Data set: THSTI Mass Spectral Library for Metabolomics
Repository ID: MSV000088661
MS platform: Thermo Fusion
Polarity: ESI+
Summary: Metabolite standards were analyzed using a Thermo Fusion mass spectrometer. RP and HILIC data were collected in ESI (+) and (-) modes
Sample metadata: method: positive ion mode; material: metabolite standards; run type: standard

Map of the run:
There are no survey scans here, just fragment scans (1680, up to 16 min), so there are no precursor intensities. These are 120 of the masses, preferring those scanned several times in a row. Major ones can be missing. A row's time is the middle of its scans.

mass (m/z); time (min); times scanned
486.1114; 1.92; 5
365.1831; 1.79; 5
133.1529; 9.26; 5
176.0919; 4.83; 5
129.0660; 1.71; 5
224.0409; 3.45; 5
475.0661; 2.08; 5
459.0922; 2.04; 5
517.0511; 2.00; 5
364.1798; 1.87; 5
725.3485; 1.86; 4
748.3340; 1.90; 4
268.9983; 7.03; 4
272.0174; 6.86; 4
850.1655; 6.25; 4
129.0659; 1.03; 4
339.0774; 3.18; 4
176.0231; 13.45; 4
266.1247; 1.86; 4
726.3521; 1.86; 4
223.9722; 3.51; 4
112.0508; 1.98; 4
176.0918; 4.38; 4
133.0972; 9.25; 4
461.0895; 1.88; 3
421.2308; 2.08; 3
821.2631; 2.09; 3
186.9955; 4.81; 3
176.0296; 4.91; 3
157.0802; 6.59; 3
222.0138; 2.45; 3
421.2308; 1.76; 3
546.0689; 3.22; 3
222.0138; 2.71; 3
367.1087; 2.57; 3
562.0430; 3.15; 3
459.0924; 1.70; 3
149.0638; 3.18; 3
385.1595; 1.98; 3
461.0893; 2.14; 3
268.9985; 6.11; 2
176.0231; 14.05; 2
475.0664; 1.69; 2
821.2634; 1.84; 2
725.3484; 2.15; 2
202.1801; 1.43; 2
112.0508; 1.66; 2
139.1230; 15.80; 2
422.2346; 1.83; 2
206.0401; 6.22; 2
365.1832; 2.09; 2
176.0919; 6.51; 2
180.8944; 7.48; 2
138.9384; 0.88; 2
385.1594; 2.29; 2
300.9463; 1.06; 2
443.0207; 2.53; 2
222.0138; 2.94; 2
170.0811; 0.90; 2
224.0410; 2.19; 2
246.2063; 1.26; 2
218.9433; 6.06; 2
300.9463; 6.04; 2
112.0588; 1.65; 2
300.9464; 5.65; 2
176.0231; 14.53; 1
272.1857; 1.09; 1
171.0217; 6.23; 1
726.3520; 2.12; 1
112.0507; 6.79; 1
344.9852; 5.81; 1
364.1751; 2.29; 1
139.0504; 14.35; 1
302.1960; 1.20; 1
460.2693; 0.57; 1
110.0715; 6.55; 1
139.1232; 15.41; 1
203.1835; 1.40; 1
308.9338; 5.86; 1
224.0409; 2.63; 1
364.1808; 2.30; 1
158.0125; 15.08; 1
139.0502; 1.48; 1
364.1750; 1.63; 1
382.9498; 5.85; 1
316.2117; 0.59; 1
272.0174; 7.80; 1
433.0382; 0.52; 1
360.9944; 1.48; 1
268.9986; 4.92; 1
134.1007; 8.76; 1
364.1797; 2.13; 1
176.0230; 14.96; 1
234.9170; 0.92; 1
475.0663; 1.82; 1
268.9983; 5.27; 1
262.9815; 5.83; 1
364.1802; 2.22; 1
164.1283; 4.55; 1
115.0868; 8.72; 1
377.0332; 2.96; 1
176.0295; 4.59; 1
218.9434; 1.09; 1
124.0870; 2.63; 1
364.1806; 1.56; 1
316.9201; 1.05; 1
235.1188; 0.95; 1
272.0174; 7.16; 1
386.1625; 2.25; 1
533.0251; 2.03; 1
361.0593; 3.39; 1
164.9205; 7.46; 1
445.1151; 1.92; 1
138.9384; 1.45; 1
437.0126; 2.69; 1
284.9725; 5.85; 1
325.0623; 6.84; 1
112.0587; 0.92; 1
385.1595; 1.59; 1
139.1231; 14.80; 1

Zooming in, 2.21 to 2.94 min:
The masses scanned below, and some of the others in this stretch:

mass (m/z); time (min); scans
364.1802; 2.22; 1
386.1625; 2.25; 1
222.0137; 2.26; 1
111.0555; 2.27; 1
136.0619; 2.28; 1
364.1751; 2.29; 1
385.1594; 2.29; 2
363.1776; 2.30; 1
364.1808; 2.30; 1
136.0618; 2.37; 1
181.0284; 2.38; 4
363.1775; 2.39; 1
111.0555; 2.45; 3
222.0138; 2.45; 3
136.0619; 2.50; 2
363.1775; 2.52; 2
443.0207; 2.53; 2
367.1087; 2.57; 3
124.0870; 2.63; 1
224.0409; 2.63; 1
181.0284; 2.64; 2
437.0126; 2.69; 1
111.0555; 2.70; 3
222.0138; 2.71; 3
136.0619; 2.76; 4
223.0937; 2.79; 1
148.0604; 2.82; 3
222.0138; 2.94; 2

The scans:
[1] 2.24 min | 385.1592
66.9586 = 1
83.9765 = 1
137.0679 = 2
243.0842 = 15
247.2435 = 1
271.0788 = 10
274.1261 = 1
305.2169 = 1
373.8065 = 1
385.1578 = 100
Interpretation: Thyrotropin releasing hormone, NC(=O)C1CCCN1C(=O)C(Cc1cnc[nH]1)NC(=O)C1CCC(=O)N1 or a close isomer (C16H22N6O4, [M+Na]+).

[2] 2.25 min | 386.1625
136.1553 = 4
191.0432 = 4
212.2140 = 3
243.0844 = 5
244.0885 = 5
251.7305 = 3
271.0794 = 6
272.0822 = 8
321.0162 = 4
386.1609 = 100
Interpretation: Composition C16H22N6NaO4+; not identified further. What was isolated is the M+1 isotope of that ion.

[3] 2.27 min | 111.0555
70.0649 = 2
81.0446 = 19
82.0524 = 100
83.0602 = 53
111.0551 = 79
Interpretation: C5H7N2O+; most likely C5H6N2O as [M+H]+. No structure assigned.
Ranked candidates for C5H6N2O [M+H]+:
  Imidazole-4-acetaldehyde, O=CCc1c[nH]cn1 (0.54)
  not listed (0.46)

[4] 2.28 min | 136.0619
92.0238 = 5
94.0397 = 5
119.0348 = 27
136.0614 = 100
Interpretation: Composition C5H6N5+; not identified further.

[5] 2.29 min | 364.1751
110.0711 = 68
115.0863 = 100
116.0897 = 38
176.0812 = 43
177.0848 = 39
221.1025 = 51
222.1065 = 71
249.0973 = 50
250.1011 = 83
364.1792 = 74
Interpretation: Small ions: 115.0863 C5H11N2O+, 110.0711 C5H8N3+. Commonly read as 110.0711 (histidine immonium), though other structures fit. No formula scored well. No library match.

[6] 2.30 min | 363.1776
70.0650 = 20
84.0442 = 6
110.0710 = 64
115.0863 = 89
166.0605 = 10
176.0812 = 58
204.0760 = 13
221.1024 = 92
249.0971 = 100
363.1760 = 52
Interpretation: [M+H]+ of Thyrotropin releasing hormone (C16H22N6O4); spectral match. NC(=O)C1CCCN1C(=O)C(Cc1cnc[nH]1)NC(=O)C1CCC(=O)N1

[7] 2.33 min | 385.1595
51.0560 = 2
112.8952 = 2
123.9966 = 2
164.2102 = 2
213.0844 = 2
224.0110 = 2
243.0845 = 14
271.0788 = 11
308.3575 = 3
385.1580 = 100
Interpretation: [M+Na]+ of C16H22N6O4; a weak lead is Thyrotropin releasing hormone, NC(=O)C1CCCN1C(=O)C(Cc1cnc[nH]1)NC(=O)C1CCC(=O)N1 or something close to it.

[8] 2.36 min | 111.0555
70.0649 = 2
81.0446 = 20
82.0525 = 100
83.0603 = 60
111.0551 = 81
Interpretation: C5H7N2O+; most likely C5H6N2O as [M+H]+. No structure assigned.
Ranked candidates for C5H6N2O [M+H]+:
  Imidazole-4-acetaldehyde, O=CCc1c[nH]cn1 (0.54)
  not listed (0.46)

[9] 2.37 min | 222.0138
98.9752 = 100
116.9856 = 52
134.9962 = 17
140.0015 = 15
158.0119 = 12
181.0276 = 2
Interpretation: Likely calcium adduct ion: CaC8H10N2OS+.

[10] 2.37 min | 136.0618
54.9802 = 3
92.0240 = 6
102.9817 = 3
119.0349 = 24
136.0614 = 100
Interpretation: Composition C5H6N5+; not identified further. Class: Imidazopyrimidines.

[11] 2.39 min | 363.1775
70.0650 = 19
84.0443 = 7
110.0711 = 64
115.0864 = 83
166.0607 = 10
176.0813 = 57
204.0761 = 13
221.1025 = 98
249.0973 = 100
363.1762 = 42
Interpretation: [M+H]+ of Thyrotropin releasing hormone (C16H22N6O4); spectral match. NC(=O)C1CCCN1C(=O)C(Cc1cnc[nH]1)NC(=O)C1CCC(=O)N1

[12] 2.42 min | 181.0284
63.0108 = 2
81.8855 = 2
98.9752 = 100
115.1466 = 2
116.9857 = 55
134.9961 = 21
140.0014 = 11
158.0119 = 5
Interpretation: Likely calcium adduct ion: CaC6H9N2O2+.

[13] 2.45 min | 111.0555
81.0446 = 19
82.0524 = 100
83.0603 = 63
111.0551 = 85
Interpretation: C5H7N2O+; most likely C5H6N2O as [M+H]+. No structure assigned.
Ranked candidates for C5H6N2O [M+H]+:
  Imidazole-4-acetaldehyde, O=CCc1c[nH]cn1 (0.54)
  not listed (0.46)

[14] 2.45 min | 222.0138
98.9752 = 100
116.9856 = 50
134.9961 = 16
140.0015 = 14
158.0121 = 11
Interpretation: Likely calcium adduct ion: CaC8H10N2OS+.

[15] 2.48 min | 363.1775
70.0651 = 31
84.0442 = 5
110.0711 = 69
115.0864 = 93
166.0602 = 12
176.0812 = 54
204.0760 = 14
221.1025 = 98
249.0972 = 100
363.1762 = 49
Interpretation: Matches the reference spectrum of Thyrotropin releasing hormone. Formula C16H22N6O4, ion [M+H]+, structure NC(=O)C1CCCN1C(=O)C(Cc1cnc[nH]1)NC(=O)C1CCC(=O)N1.

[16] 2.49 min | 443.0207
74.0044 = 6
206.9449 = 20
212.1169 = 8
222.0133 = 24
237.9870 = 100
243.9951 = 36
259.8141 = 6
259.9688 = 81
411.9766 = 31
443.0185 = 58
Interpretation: Reads as inorganic or metal-containing ion.

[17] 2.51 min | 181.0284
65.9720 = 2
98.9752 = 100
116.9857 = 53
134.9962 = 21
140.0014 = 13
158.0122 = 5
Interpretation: Likely calcium adduct ion: CaC6H9N2O2+.

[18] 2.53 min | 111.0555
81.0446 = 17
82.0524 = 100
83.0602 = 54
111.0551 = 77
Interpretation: C5H7N2O+; most likely C5H6N2O as [M+H]+. No structure assigned.
Ranked candidates for C5H6N2O [M+H]+:
  Imidazole-4-acetaldehyde, O=CCc1c[nH]cn1 (0.54)
  not listed (0.46)

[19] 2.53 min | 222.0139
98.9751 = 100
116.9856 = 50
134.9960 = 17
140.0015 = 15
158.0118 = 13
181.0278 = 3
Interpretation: Likely calcium adduct ion: CaC8H10N2OS+.

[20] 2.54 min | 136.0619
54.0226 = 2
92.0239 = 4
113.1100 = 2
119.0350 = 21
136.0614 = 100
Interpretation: Composition C5H6N5+; not identified further.

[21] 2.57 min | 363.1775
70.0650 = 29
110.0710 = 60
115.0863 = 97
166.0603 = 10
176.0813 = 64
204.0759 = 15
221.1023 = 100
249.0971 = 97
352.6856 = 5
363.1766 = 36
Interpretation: Putatively Thyrotropin releasing hormone (C16H22N6O4, [M+H]+): NC(=O)C1CCCN1C(=O)C(Cc1cnc[nH]1)NC(=O)C1CCC(=O)N1

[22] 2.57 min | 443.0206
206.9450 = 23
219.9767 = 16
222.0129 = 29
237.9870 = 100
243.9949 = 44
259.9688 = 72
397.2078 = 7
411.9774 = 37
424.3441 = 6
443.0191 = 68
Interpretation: Reads as inorganic or metal-containing ion.

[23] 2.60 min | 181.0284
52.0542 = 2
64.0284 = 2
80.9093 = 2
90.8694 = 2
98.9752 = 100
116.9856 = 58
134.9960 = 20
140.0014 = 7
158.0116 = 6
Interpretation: Likely calcium adduct ion: CaC6H9N2O2+.

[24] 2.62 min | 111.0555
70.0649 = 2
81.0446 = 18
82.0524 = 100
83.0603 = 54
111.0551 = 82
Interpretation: C5H7N2O+; most likely C5H6N2O as [M+H]+. No structure assigned.
Ranked candidates for C5H6N2O [M+H]+:
  Imidazole-4-acetaldehyde, O=CCc1c[nH]cn1 (0.54)
  not listed (0.46)

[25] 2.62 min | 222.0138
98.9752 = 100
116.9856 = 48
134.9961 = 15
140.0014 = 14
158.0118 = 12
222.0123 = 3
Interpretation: Likely calcium adduct ion: CaC8H10N2OS+.

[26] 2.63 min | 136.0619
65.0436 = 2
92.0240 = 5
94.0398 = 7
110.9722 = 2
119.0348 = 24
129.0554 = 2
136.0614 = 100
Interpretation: Composition C5H6N5+; not identified further. Class: Imidazopyrimidines.

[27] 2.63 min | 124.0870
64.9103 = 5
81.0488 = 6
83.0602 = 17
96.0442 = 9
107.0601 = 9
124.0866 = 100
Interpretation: Composition C6H10N3+; not identified further.

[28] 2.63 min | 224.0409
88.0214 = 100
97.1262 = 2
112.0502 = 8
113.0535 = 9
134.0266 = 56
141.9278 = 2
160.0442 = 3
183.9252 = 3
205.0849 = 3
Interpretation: C7H14NO3S2+; most likely C7H13NO3S2 as [M+H]+. No structure assigned.

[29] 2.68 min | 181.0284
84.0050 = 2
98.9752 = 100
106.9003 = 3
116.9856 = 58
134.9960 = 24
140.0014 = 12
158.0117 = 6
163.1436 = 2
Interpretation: Likely calcium adduct ion: CaC6H9N2O2+.

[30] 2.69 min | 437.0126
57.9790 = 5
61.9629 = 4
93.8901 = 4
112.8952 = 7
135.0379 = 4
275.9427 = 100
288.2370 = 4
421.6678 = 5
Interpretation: Reads as inorganic or metal-containing ion.

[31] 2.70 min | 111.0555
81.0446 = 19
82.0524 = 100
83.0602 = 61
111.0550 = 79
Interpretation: C5H7N2O+; most likely C5H6N2O as [M+H]+. No structure assigned.
Ranked candidates for C5H6N2O [M+H]+:
  Imidazole-4-acetaldehyde, O=CCc1c[nH]cn1 (0.54)
  not listed (0.46)

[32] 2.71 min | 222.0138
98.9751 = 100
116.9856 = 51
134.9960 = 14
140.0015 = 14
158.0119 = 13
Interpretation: Likely calcium adduct ion: CaC8H10N2OS+.

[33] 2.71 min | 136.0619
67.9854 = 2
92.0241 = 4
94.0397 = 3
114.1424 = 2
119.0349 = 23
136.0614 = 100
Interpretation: Composition C5H6N5+; not identified further. Class: Imidazopyrimidines.

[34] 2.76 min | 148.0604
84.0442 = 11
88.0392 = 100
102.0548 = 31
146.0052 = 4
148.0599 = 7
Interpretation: C5H10NO4+; most likely C5H9NO4 as [M+H]+. No structure assigned.
Ranked candidates for C5H9NO4 [M+H]+:
  glutamic acid, NC(CCC(=O)O)C(=O)O (0.49)
  CC(N)(CC(=O)O)C(=O)O (0.08)
  3-Aminopentanedioic acid, NC(CC(=O)O)CC(=O)O (0.07)
  N-methyl-d-aspartic acid, CNC(CC(=O)O)C(=O)O (0.03)
  not listed (0.33)

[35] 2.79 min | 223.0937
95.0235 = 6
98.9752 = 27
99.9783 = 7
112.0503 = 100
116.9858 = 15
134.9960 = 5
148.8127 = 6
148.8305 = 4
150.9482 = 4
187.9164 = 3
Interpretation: Composition C8H11N6O2+; not identified further.

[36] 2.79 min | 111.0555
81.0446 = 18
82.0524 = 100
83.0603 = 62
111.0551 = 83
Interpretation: C5H7N2O+; most likely C5H6N2O as [M+H]+. No structure assigned.
Ranked candidates for C5H6N2O [M+H]+:
  Imidazole-4-acetaldehyde, O=CCc1c[nH]cn1 (0.54)
  not listed (0.46)

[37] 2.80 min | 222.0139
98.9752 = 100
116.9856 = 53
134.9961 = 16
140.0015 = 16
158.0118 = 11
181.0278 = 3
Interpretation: Likely calcium adduct ion: CaC8H10N2OS+.

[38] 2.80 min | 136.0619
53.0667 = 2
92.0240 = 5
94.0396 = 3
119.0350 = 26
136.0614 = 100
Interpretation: Composition C5H6N5+; not identified further.

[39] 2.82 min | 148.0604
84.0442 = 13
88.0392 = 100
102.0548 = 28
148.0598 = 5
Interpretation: C5H10NO4+; most likely C5H9NO4 as [M+H]+. No structure assigned.
Ranked candidates for C5H9NO4 [M+H]+:
  glutamic acid, NC(CCC(=O)O)C(=O)O (0.50)
  CC(N)(CC(=O)O)C(=O)O (0.08)
  3-Aminopentanedioic acid, NC(CC(=O)O)CC(=O)O (0.07)
  N-methyl-d-aspartic acid, CNC(CC(=O)O)C(=O)O (0.03)
  not listed (0.32)

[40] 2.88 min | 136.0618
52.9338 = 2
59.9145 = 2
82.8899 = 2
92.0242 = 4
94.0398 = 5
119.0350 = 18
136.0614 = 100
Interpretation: Composition C5H6N5+; not identified further.

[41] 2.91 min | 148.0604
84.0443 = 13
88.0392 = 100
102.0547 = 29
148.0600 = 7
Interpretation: C5H10NO4+; most likely C5H9NO4 as [M+H]+. No structure assigned.
Ranked candidates for C5H9NO4 [M+H]+:
  glutamic acid, NC(CCC(=O)O)C(=O)O (0.50)
  CC(N)(CC(=O)O)C(=O)O (0.08)
  3-Aminopentanedioic acid, NC(CC(=O)O)CC(=O)O (0.07)
  N-methyl-d-aspartic acid, CNC(CC(=O)O)C(=O)O (0.03)
  not listed (0.32)

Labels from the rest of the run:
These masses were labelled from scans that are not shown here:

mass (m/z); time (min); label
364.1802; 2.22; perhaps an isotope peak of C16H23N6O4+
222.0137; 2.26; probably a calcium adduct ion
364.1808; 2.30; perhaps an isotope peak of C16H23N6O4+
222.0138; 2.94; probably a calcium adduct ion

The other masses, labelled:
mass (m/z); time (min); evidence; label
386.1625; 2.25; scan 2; perhaps an isotope peak of C16H22N6NaO4+
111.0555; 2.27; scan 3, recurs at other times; probably C5H6N2O [M+H]+ (perhaps background, or a peak's tail)
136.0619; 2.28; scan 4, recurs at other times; C5H6N5+ (perhaps background, or a peak's tail)
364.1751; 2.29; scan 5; no label
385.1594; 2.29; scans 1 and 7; Thyrotropin releasing hormone or an isomer, C16H22N6O4 [M+Na]+
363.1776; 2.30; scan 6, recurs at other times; putatively Thyrotropin releasing hormone, C16H22N6O4 [M+H]+ (perhaps background, or a peak's tail)
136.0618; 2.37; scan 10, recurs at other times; C5H6N5+ (perhaps background, or a peak's tail)
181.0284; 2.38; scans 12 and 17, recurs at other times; probably a calcium adduct ion (perhaps background, or a peak's tail)
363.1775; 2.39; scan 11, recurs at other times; putatively Thyrotropin releasing hormone, C16H22N6O4 [M+H]+ (perhaps background, or a peak's tail)
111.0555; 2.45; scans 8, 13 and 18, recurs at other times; probably C5H6N2O [M+H]+ (perhaps background, or a peak's tail)
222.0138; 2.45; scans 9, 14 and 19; probably a calcium adduct ion
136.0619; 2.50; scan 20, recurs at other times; C5H6N5+ (perhaps background, or a peak's tail)
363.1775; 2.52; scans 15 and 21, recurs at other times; putatively Thyrotropin releasing hormone, C16H22N6O4 [M+H]+ (perhaps background, or a peak's tail)
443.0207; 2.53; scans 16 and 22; probably an inorganic or metal-containing ion
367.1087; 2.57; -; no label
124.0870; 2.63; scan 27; C6H10N3+
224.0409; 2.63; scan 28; probably C7H13NO3S2 [M+H]+
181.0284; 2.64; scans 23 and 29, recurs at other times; probably a calcium adduct ion (perhaps background, or a peak's tail)
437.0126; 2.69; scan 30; probably an inorganic or metal-containing ion
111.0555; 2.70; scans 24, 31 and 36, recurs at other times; probably C5H6N2O [M+H]+ (perhaps background, or a peak's tail)
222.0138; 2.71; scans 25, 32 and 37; probably a calcium adduct ion
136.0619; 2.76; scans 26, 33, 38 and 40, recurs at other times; C5H6N5+ (perhaps background, or a peak's tail)
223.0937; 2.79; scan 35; C8H11N6O2+
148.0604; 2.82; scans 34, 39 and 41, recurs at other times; probably C5H9NO4 [M+H]+ (perhaps background, or a peak's tail)